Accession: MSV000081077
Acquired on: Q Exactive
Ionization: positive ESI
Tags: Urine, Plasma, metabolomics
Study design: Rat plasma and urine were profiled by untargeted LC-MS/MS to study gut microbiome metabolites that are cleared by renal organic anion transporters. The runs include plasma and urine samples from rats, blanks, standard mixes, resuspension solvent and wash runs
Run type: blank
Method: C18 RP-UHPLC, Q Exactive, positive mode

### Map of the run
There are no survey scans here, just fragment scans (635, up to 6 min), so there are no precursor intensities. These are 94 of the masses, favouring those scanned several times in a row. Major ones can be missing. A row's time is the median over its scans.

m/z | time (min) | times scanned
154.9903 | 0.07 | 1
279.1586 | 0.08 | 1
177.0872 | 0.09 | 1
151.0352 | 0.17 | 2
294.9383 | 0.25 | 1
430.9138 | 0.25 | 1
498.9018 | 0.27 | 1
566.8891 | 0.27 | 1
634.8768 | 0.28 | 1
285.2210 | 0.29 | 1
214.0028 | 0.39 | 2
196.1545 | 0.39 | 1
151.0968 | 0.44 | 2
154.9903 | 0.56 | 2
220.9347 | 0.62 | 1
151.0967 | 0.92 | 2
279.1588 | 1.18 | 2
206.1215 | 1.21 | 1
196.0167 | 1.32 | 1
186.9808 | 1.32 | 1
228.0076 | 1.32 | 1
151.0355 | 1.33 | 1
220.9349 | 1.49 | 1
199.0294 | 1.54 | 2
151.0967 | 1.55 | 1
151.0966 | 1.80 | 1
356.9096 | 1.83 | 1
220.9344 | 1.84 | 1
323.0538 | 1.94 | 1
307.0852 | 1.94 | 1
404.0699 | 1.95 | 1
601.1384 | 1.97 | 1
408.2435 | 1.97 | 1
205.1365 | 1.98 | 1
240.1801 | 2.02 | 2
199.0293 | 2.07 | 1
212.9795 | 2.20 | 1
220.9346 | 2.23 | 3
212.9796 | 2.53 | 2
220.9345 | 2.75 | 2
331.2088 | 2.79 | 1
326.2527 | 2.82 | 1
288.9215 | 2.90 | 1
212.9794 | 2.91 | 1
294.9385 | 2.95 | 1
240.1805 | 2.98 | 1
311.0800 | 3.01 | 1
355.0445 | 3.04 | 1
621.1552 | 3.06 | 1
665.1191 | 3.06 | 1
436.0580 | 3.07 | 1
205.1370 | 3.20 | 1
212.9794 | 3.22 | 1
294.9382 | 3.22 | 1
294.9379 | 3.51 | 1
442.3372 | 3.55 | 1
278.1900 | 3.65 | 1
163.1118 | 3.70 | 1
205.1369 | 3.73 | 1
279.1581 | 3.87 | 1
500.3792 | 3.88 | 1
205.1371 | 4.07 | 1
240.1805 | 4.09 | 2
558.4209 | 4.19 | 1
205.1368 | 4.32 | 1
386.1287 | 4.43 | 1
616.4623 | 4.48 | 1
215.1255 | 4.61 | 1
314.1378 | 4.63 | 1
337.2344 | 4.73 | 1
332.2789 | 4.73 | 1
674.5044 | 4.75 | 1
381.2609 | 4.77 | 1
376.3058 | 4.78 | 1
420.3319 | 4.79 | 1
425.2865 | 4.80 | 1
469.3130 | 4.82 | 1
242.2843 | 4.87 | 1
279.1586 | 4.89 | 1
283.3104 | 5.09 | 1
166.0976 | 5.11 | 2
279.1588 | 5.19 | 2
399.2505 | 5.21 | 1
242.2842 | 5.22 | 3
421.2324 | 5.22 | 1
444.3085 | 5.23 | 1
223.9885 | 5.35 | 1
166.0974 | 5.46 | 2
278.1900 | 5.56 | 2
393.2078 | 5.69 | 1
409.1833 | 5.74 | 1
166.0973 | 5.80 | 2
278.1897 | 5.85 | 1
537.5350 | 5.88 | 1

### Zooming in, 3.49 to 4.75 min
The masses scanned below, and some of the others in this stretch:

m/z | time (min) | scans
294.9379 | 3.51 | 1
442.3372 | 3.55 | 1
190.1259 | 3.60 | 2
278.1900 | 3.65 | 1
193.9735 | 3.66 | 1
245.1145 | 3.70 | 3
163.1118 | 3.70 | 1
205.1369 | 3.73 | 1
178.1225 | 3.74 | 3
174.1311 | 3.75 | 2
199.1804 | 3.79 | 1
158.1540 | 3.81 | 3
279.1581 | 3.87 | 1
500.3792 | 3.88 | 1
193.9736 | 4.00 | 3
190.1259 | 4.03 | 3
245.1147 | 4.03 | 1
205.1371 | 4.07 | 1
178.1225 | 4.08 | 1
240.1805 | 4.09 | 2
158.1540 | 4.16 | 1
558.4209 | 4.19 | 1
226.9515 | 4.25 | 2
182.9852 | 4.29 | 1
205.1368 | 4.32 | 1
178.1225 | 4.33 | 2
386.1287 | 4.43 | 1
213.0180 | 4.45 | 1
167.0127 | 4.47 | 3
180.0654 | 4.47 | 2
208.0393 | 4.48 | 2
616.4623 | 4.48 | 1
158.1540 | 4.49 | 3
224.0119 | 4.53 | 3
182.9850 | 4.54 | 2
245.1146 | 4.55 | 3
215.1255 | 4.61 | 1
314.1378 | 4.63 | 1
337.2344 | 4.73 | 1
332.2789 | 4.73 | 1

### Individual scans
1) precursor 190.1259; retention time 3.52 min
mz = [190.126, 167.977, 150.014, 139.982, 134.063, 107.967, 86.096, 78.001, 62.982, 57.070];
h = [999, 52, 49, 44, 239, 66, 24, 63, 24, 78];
Ion formula C9H20NOS+; adduct and structure open.
Assigned peaks:
- m/z 190.126 precursor
- m/z 134.063 C5H12NOS+ (C4H8 lost)
- m/z 86.096 C5H12N+
- m/z 78.001 CH4NOS+
- m/z 57.070 C4H9+

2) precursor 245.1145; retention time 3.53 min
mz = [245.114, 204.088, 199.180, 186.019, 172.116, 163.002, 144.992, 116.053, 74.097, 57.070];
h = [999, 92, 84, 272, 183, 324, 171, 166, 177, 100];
Fragments with one fitting formula: 74.097 C4H12N+, 57.070 C4H9+.

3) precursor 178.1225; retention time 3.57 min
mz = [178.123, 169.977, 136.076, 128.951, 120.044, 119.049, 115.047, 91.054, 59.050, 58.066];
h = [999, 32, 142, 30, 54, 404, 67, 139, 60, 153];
Ion formula C11H16NO+; adduct and structure open.
Assigned peaks:
- m/z 178.123 precursor
- m/z 136.076 C8H10NO+ (C3H6 lost)
- m/z 120.044 C7H6NO+ (C4H10 lost)
- m/z 119.049 C8H7O+ (C3H9N lost)
- m/z 91.054 C7H7+ (C4H9NO lost)
- m/z 59.050 C3H7O+
- m/z 58.066 C3H8N+
Structure candidates for C11H16NO [M]+, most likely first:
- (2-formylphenyl)methyl-trimethylazanium, C[N+](C)(C)Cc1ccccc1C=O, p=0.24
- trimethyl(phenacyl)azanium, C[N+](C)(C)CC(=O)c1ccccc1, p=0.14
- (3-formylphenyl)methyl-trimethylazanium, C[N+](C)(C)Cc1cccc(C=O)c1, p=0.10
- (4-formylphenyl)methyl-trimethylazanium, C[N+](C)(C)Cc1ccc(C=O)cc1, p=0.06
- none of these, p=0.46

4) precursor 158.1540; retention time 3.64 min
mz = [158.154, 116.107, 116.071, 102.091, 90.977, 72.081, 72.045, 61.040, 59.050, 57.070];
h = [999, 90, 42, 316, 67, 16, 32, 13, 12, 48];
C9H20NO+; most likely C9H19NO as [M+H]+. No structure assigned.
Assigned peaks:
- m/z 158.154 precursor
- m/z 116.107 C6H14NO+ (C3H6 lost)
- m/z 102.091 C5H12NO+ (C4H8 lost)
- m/z 72.081 C4H10N+ (C5H10O lost)
- m/z 72.045 C3H6NO+ (C6H14 lost)
- m/z 57.070 C4H9+

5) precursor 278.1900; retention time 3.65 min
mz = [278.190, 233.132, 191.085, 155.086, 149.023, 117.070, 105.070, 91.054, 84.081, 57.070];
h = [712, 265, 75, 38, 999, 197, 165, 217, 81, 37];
Ion formula C20H24N+; adduct and structure open.

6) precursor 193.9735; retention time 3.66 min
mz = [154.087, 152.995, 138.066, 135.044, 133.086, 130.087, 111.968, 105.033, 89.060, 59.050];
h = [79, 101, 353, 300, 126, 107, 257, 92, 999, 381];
Unassigned.

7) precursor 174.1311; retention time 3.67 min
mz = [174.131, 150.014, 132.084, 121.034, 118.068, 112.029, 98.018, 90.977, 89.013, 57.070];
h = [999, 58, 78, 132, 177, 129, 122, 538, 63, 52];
Best ion formula, uncertain: C9H20NS+. The call may need more than this one scan.

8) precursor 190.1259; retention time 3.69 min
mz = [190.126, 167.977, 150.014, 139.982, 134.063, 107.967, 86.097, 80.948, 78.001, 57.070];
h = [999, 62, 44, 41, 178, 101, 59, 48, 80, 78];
Ion formula C9H20NOS+; adduct and structure open.
Assigned peaks:
- m/z 190.126 precursor
- m/z 134.063 C5H12NOS+ (C4H8 lost)
- m/z 86.097 C5H12N+
- m/z 78.001 CH4NOS+
- m/z 57.070 C4H9+

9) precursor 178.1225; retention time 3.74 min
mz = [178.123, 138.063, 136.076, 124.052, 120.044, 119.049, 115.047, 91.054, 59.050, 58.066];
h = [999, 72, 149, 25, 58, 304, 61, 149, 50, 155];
Ion formula C11H16NO+; adduct and structure open.
Assigned peaks:
- m/z 178.123 precursor
- m/z 136.076 C8H10NO+ (C3H6 lost)
- m/z 120.044 C7H6NO+ (C4H10 lost)
- m/z 119.049 C8H7O+ (C3H9N lost)
- m/z 91.054 C7H7+ (C4H9NO lost)
- m/z 59.050 C3H7O+
- m/z 58.066 C3H8N+
Structure candidates for C11H16NO [M]+, most likely first:
- (2-formylphenyl)methyl-trimethylazanium, C[N+](C)(C)Cc1ccccc1C=O, p=0.24
- trimethyl(phenacyl)azanium, C[N+](C)(C)CC(=O)c1ccccc1, p=0.14
- (3-formylphenyl)methyl-trimethylazanium, C[N+](C)(C)Cc1cccc(C=O)c1, p=0.10
- (4-formylphenyl)methyl-trimethylazanium, C[N+](C)(C)Cc1ccc(C=O)cc1, p=0.06
- none of these, p=0.46

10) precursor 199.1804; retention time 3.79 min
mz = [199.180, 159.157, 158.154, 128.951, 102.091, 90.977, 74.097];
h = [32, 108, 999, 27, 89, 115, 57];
Best ion formula, uncertain: C11H23N2O+.
Assigned peaks:
- m/z 199.180 precursor
- m/z 158.154 C9H20NO+ (C2H3N lost)
- m/z 102.091 C5H12NO+ (C6H11N lost)
- m/z 74.097 C4H12N+

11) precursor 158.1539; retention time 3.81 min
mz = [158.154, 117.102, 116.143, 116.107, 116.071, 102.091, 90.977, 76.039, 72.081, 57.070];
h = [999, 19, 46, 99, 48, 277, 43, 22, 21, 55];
C9H20NO+; most likely C9H19NO as [M+H]+. No structure assigned.
Assigned peaks:
- m/z 158.154 precursor
- m/z 116.143 C7H18N+ (C2H2O lost)
- m/z 116.107 C6H14NO+ (C3H6 lost)
- m/z 102.091 C5H12NO+ (C4H8 lost)
- m/z 72.081 C4H10N+ (C5H10O lost)
- m/z 57.070 C4H9+

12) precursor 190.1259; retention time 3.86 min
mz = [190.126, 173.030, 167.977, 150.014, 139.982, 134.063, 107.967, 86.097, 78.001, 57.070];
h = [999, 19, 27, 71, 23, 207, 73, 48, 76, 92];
Ion formula C9H20NOS+; adduct and structure open.
Assigned peaks:
- m/z 190.126 precursor
- m/z 134.063 C5H12NOS+ (C4H8 lost)
- m/z 86.097 C5H12N+
- m/z 78.001 CH4NOS+
- m/z 57.070 C4H9+

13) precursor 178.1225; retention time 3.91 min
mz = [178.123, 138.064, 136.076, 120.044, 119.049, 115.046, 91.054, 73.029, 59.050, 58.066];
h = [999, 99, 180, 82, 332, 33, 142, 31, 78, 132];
Ion formula C11H16NO+; adduct and structure open.
Assigned peaks:
- m/z 178.123 precursor
- m/z 136.076 C8H10NO+ (C3H6 lost)
- m/z 120.044 C7H6NO+ (C4H10 lost)
- m/z 119.049 C8H7O+ (C3H9N lost)
- m/z 91.054 C7H7+ (C4H9NO lost)
- m/z 59.050 C3H7O+
- m/z 58.066 C3H8N+
Structure candidates for C11H16NO [M]+, most likely first:
- (2-formylphenyl)methyl-trimethylazanium, C[N+](C)(C)Cc1ccccc1C=O, p=0.24
- trimethyl(phenacyl)azanium, C[N+](C)(C)CC(=O)c1ccccc1, p=0.14
- (3-formylphenyl)methyl-trimethylazanium, C[N+](C)(C)Cc1cccc(C=O)c1, p=0.10
- (4-formylphenyl)methyl-trimethylazanium, C[N+](C)(C)Cc1ccc(C=O)cc1, p=0.06
- none of these, p=0.46

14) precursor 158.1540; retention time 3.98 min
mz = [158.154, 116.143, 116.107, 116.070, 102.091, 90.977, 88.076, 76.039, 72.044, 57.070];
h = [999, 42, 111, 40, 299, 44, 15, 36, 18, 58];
C9H20NO+; most likely C9H19NO as [M+H]+. No structure assigned.
Assigned peaks:
- m/z 158.154 precursor
- m/z 116.143 C7H18N+ (C2H2O lost)
- m/z 116.107 C6H14NO+ (C3H6 lost)
- m/z 102.091 C5H12NO+ (C4H8 lost)
- m/z 88.076 C4H10NO+ (C5H10 lost)
- m/z 72.044 C3H6NO+ (C6H14 lost)
- m/z 57.070 C4H9+
Structure candidates for C9H19NO [M+H]+, most likely first:
- N,N-dibutylformamide, CCCCN(C=O)CCCC, p=0.04
- N-tert-butyl-2,2-dimethylpropanamide, CC(C)(C)NC(=O)C(C)(C)C, p=0.03
- N-(5-methylhexyl)acetamide, CC(=O)NCCCCC(C)C, p=0.03
- none of these, p=0.90

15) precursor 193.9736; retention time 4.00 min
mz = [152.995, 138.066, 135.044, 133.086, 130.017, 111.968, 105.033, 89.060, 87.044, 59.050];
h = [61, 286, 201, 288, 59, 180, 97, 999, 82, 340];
Not annotated.

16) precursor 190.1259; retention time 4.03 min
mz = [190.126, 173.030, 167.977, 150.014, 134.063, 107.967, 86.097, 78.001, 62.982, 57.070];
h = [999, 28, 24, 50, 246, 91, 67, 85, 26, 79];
Ion formula C9H20NOS+; adduct and structure open.
Assigned peaks:
- m/z 190.126 precursor
- m/z 134.063 C5H12NOS+ (C4H8 lost)
- m/z 86.097 C5H12N+
- m/z 78.001 CH4NOS+
- m/z 57.070 C4H9+

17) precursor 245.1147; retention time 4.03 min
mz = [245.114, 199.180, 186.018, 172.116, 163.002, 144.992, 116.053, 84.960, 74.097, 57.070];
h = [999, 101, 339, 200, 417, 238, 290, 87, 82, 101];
Best ion formula, uncertain: C13H18NaO3+. Another ion of the same compound would help confirm this. Some main peaks are unassigned, so the spectrum may be mixed.

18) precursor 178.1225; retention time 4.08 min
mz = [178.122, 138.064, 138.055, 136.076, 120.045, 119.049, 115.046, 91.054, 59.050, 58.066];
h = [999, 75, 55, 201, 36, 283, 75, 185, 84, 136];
Ion formula C11H16NO+; adduct and structure open.
Assigned peaks:
- m/z 178.122 precursor
- m/z 136.076 C8H10NO+ (C3H6 lost)
- m/z 120.045 C7H6NO+ (C4H10 lost)
- m/z 119.049 C8H7O+ (C3H9N lost)
- m/z 91.054 C7H7+ (C4H9NO lost)
- m/z 59.050 C3H7O+
- m/z 58.066 C3H8N+
Structure candidates for C11H16NO [M]+, most likely first:
- (2-formylphenyl)methyl-trimethylazanium, C[N+](C)(C)Cc1ccccc1C=O, p=0.24
- trimethyl(phenacyl)azanium, C[N+](C)(C)CC(=O)c1ccccc1, p=0.14
- (3-formylphenyl)methyl-trimethylazanium, C[N+](C)(C)Cc1cccc(C=O)c1, p=0.10
- (4-formylphenyl)methyl-trimethylazanium, C[N+](C)(C)Cc1ccc(C=O)cc1, p=0.06
- none of these, p=0.46

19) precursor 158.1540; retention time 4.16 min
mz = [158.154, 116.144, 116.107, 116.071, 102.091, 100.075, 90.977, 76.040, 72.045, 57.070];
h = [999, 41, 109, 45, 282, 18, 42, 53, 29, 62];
C9H20NO+; most likely C9H19NO as [M+H]+. No structure assigned.
Assigned peaks:
- m/z 158.154 precursor
- m/z 116.144 C7H18N+ (C2H2O lost)
- m/z 116.107 C6H14NO+ (C3H6 lost)
- m/z 102.091 C5H12NO+ (C4H8 lost)
- m/z 100.075 C5H10NO+ (C4H10 lost)
- m/z 72.045 C3H6NO+ (C6H14 lost)
- m/z 57.070 C4H9+
Structure candidates for C9H19NO [M+H]+, most likely first:
- N-heptylacetamide, CCCCCCCNC(C)=O, p=0.10
- N-(5-methylhexyl)acetamide, CC(=O)NCCCCC(C)C, p=0.04
- 3-methyl-N-(2-methylpropyl)butanamide, CC(C)CNC(=O)CC(C)C, p=0.03
- none of these, p=0.83

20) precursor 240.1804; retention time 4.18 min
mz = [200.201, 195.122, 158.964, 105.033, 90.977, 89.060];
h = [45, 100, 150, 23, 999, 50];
Best ion formula, uncertain: C10H26NO5+. The call may need more than this one scan. Some main peaks are unassigned, so the spectrum may be mixed.

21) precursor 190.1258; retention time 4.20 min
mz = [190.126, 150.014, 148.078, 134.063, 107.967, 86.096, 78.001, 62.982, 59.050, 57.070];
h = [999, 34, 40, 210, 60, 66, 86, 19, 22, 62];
Ion formula C9H20NOS+; adduct and structure open.
Assigned peaks:
- m/z 190.126 precursor
- m/z 148.078 C6H14NOS+ (C3H6 lost)
- m/z 134.063 C5H12NOS+ (C4H8 lost)
- m/z 86.096 C5H12N+
- m/z 78.001 CH4NOS+
- m/z 59.050 C3H7O+
- m/z 57.070 C4H9+

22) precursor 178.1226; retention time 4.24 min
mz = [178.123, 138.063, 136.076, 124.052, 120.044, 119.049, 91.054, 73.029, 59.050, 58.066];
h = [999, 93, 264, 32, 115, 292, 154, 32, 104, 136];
Ion formula C11H16NO+; adduct and structure open.
Assigned peaks:
- m/z 178.123 precursor
- m/z 136.076 C8H10NO+ (C3H6 lost)
- m/z 120.044 C7H6NO+ (C4H10 lost)
- m/z 119.049 C8H7O+ (C3H9N lost)
- m/z 91.054 C7H7+ (C4H9NO lost)
- m/z 59.050 C3H7O+
- m/z 58.066 C3H8N+
Structure candidates for C11H16NO [M]+, most likely first:
- (2-formylphenyl)methyl-trimethylazanium, C[N+](C)(C)Cc1ccccc1C=O, p=0.24
- trimethyl(phenacyl)azanium, C[N+](C)(C)CC(=O)c1ccccc1, p=0.14
- (3-formylphenyl)methyl-trimethylazanium, C[N+](C)(C)Cc1cccc(C=O)c1, p=0.10
- (4-formylphenyl)methyl-trimethylazanium, C[N+](C)(C)Cc1ccc(C=O)cc1, p=0.06
- none of these, p=0.46

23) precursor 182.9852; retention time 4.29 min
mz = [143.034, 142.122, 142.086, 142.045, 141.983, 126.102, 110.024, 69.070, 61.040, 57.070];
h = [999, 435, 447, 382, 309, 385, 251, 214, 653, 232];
Reads as inorganic or metal-containing ion. This scan alone may not settle the call.

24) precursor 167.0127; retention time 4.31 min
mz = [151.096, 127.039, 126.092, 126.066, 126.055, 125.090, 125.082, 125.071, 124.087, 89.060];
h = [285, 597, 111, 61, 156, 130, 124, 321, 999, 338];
Reads as iron adduct ion (FeC5H12ONa+). This scan alone may not settle the call.

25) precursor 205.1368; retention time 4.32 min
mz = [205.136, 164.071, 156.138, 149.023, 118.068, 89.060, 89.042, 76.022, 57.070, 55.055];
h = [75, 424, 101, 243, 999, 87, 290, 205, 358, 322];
Fragments with one fitting formula: 156.138 C9H18NO+, 57.070 C4H9+, 55.055 C4H7+.

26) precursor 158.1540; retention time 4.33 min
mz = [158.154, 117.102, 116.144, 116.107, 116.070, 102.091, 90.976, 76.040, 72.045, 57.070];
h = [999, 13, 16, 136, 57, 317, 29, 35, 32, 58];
C9H20NO+; most likely C9H19NO as [M+H]+. No structure assigned.
Assigned peaks:
- m/z 158.154 precursor
- m/z 116.144 C7H18N+ (C2H2O lost)
- m/z 116.107 C6H14NO+ (C3H6 lost)
- m/z 102.091 C5H12NO+ (C4H8 lost)
- m/z 72.045 C3H6NO+ (C6H14 lost)
- m/z 57.070 C4H9+

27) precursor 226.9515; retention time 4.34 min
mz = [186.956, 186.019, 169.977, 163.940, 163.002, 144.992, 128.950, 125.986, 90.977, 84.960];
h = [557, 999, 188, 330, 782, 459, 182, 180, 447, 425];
Reads as salt cluster ion.

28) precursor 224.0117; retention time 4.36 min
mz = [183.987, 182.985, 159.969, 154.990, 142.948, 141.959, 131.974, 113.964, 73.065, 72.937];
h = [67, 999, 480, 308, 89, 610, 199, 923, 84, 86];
Reads as inorganic or metal-containing ion.

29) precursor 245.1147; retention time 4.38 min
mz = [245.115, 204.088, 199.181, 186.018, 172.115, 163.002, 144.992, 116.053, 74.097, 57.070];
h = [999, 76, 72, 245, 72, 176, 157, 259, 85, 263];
Fragments with one fitting formula: 74.097 C4H12N+, 57.070 C4H9+.

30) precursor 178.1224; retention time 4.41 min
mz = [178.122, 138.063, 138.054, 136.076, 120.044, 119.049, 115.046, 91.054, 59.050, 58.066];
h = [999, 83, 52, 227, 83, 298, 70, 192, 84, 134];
Ion formula C11H16NO+; adduct and structure open.
Assigned peaks:
- m/z 178.122 precursor
- m/z 136.076 C8H10NO+ (C3H6 lost)
- m/z 120.044 C7H6NO+ (C4H10 lost)
- m/z 119.049 C8H7O+ (C3H9N lost)
- m/z 91.054 C7H7+ (C4H9NO lost)
- m/z 59.050 C3H7O+
- m/z 58.066 C3H8N+
Structure candidates for C11H16NO [M]+, most likely first:
- (2-formylphenyl)methyl-trimethylazanium, C[N+](C)(C)Cc1ccccc1C=O, p=0.24
- trimethyl(phenacyl)azanium, C[N+](C)(C)CC(=O)c1ccccc1, p=0.14
- (3-formylphenyl)methyl-trimethylazanium, C[N+](C)(C)Cc1cccc(C=O)c1, p=0.10
- (4-formylphenyl)methyl-trimethylazanium, C[N+](C)(C)Cc1ccc(C=O)cc1, p=0.06
- none of these, p=0.46

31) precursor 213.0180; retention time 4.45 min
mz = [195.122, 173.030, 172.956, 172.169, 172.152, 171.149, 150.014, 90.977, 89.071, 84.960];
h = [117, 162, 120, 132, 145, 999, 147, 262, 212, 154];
Fragments with one fitting formula: 89.071 C3H9N2O+.

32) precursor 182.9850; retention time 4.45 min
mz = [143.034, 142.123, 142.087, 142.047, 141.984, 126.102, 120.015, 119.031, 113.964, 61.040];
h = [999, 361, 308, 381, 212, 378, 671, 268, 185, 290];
Unknown.

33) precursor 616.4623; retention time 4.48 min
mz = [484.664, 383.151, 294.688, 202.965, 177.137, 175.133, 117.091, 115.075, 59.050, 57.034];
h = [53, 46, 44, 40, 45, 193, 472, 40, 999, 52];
[M+NH4]+ of C30H62O11, probably PPG (10), CC(O)COC(C)COC(C)COC(C)COC(C)COC(C)COC(C)COC(C)COC(C)COC(C)CO. Class: Organooxygen compounds.
Assigned peaks:
- m/z 175.133 C9H19O3+
- m/z 117.091 C6H13O2+
- m/z 115.075 C6H11O2+
- m/z 59.050 C3H7O+
- m/z 57.034 C3H5O+
Structure candidates for C30H62O11 [M+NH4]+, most likely first:
- PPG (10), CC(O)COC(C)COC(C)COC(C)COC(C)COC(C)COC(C)COC(C)COC(C)COC(C)CO, p=0.80
- CC(O)COC(C)COC(C)COC(C)COC(C)COCC(C)OCC(C)OCC(C)OCC(C)OCC(C)O, p=0.06
- none of these, p=0.14

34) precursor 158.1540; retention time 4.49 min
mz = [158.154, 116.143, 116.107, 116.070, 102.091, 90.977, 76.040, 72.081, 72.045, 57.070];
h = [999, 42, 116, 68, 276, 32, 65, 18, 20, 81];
C9H20NO+; most likely C9H19NO as [M+H]+. No structure assigned.
Assigned peaks:
- m/z 158.154 precursor
- m/z 116.143 C7H18N+ (C2H2O lost)
- m/z 116.107 C6H14NO+ (C3H6 lost)
- m/z 102.091 C5H12NO+ (C4H8 lost)
- m/z 72.081 C4H10N+ (C5H10O lost)
- m/z 72.045 C3H6NO+ (C6H14 lost)
- m/z 57.070 C4H9+

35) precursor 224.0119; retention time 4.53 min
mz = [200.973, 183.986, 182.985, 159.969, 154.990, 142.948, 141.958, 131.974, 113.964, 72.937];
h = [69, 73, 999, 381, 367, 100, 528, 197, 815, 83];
Reads as inorganic or metal-containing ion.

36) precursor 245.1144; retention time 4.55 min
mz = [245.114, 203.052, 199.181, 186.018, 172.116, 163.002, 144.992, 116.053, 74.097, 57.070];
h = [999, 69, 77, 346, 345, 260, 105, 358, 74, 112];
Fragments with one fitting formula: 74.097 C4H12N+, 57.070 C4H9+.

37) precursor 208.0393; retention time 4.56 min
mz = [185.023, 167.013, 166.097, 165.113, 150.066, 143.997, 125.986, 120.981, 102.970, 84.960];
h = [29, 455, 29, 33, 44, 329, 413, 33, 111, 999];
Reads as calcium adduct ion (CaC7H10N3O2+).

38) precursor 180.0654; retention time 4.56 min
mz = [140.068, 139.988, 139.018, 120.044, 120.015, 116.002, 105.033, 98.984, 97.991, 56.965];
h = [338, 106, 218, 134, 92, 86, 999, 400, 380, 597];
[M+H]+ of C9H9NO3, probably Hippuric acid, O=C(O)CNC(=O)c1ccccc1. Some main peaks are unassigned, so the spectrum may be mixed.

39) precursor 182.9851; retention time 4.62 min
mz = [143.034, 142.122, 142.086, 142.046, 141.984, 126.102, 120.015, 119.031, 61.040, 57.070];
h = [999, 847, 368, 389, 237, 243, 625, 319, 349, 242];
No annotation.

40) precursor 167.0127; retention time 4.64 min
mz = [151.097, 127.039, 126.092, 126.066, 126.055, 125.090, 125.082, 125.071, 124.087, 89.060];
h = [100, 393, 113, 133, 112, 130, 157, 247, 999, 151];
Not annotated.

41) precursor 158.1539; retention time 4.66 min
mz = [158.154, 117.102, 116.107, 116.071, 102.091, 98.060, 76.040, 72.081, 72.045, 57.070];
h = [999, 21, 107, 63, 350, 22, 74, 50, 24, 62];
C9H20NO+; most likely C9H19NO as [M+H]+. No structure assigned.
Assigned peaks:
- m/z 158.154 precursor
- m/z 116.107 C6H14NO+ (C3H6 lost)
- m/z 102.091 C5H12NO+ (C4H8 lost)
- m/z 72.081 C4H10N+ (C5H10O lost)
- m/z 72.045 C3H6NO+ (C6H14 lost)
- m/z 57.070 C4H9+

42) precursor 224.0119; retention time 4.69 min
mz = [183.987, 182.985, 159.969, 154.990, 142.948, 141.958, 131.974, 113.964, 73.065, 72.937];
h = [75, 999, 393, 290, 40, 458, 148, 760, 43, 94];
Reads as inorganic or metal-containing ion.

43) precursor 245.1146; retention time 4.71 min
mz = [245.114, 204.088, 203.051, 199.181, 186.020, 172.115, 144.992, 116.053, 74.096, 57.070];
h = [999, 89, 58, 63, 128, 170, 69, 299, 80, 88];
Best ion formula, uncertain: C11H21N2S2+. This scan alone may not settle the call.
Assigned peaks:
- m/z 245.114 precursor
- m/z 204.088 C9H18NS2+ (C2H3N lost)
- m/z 172.115 C9H18NS+ (C2H3NS lost)
- m/z 116.053 C5H10NS+
- m/z 74.096 C4H12N+
- m/z 57.070 C4H9+
Structure candidates for C11H20N2S2 [M+H]+, most likely first:
- CCCCN(CCCC)C(=S)SCC#N (in silico), p=0.14
- none of these, p=0.86

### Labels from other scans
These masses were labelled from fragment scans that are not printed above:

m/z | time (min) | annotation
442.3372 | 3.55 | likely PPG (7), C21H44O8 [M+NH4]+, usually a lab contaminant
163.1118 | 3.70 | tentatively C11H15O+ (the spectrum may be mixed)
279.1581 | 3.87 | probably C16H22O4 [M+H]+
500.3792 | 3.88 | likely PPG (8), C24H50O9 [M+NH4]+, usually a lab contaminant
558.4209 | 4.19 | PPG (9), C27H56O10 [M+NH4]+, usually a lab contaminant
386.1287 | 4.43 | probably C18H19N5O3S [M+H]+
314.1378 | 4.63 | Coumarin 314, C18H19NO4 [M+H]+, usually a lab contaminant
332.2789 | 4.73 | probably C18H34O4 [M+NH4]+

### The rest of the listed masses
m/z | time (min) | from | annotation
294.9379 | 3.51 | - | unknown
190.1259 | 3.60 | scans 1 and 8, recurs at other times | C9H20NOS+ (perhaps background, or a peak's tail)
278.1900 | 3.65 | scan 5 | probably C20H24N+
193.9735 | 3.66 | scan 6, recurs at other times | unknown (perhaps background, or a peak's tail)
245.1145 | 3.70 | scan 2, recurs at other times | unknown (perhaps background, or a peak's tail)
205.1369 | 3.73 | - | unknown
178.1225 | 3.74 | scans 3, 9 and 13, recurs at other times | C11H16NO+ (perhaps background, or a peak's tail)
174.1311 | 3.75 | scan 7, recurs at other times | tentatively C9H20NS+ (perhaps background, or a peak's tail)
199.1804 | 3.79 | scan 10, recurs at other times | tentatively C11H23N2O+ (perhaps background, or a peak's tail)
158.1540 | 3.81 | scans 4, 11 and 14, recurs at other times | probably C9H19NO [M+H]+ (perhaps background, or a peak's tail)
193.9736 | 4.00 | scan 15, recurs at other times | unknown (perhaps background, or a peak's tail)
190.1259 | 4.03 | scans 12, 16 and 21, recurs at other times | C9H20NOS+ (perhaps background, or a peak's tail)
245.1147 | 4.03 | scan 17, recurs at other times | tentatively C13H18NaO3+ (the spectrum may be mixed) (perhaps background, or a peak's tail)
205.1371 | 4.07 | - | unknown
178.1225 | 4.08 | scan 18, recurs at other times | C11H16NO+ (perhaps background, or a peak's tail)
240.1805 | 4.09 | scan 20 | tentatively C10H26NO5+ (the spectrum may be mixed)
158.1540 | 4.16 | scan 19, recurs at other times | probably C9H19NO [M+H]+ (perhaps background, or a peak's tail)
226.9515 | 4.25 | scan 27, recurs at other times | probably a salt cluster ion (perhaps background, or a peak's tail)
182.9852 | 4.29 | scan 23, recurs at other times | probably an inorganic or metal-containing ion (perhaps background, or a peak's tail)
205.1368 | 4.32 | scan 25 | unknown
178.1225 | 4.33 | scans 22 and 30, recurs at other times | C11H16NO+ (perhaps background, or a peak's tail)
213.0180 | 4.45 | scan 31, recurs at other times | unknown (perhaps background, or a peak's tail)
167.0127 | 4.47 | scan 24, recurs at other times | probably an iron adduct ion (perhaps background, or a peak's tail)
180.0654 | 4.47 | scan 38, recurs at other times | likely Hippuric acid, C9H9NO3 [M+H]+ (the spectrum may be mixed) (perhaps background, or a peak's tail)
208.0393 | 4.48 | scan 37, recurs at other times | probably a calcium adduct ion (perhaps background, or a peak's tail)
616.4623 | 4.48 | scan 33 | likely PPG (10), C30H62O11 [M+NH4]+, usually a lab contaminant
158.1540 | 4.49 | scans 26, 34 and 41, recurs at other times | probably C9H19NO [M+H]+ (perhaps background, or a peak's tail)
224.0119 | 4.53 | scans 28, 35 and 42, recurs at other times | probably an inorganic or metal-containing ion (perhaps background, or a peak's tail)
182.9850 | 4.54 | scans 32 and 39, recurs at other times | unknown (perhaps background, or a peak's tail)
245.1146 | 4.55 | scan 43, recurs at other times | tentatively C11H21N2S2+ (perhaps background, or a peak's tail)
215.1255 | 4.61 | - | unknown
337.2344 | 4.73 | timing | probably [M+Na]+ of the molecule that gives 332.2789 (C18H34O4)

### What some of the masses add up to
- At 4.73 min, 2 masses probably come from one molecule, C18H34O4: 332.2789 [M+NH4]+ and 337.2344 [M+Na]+.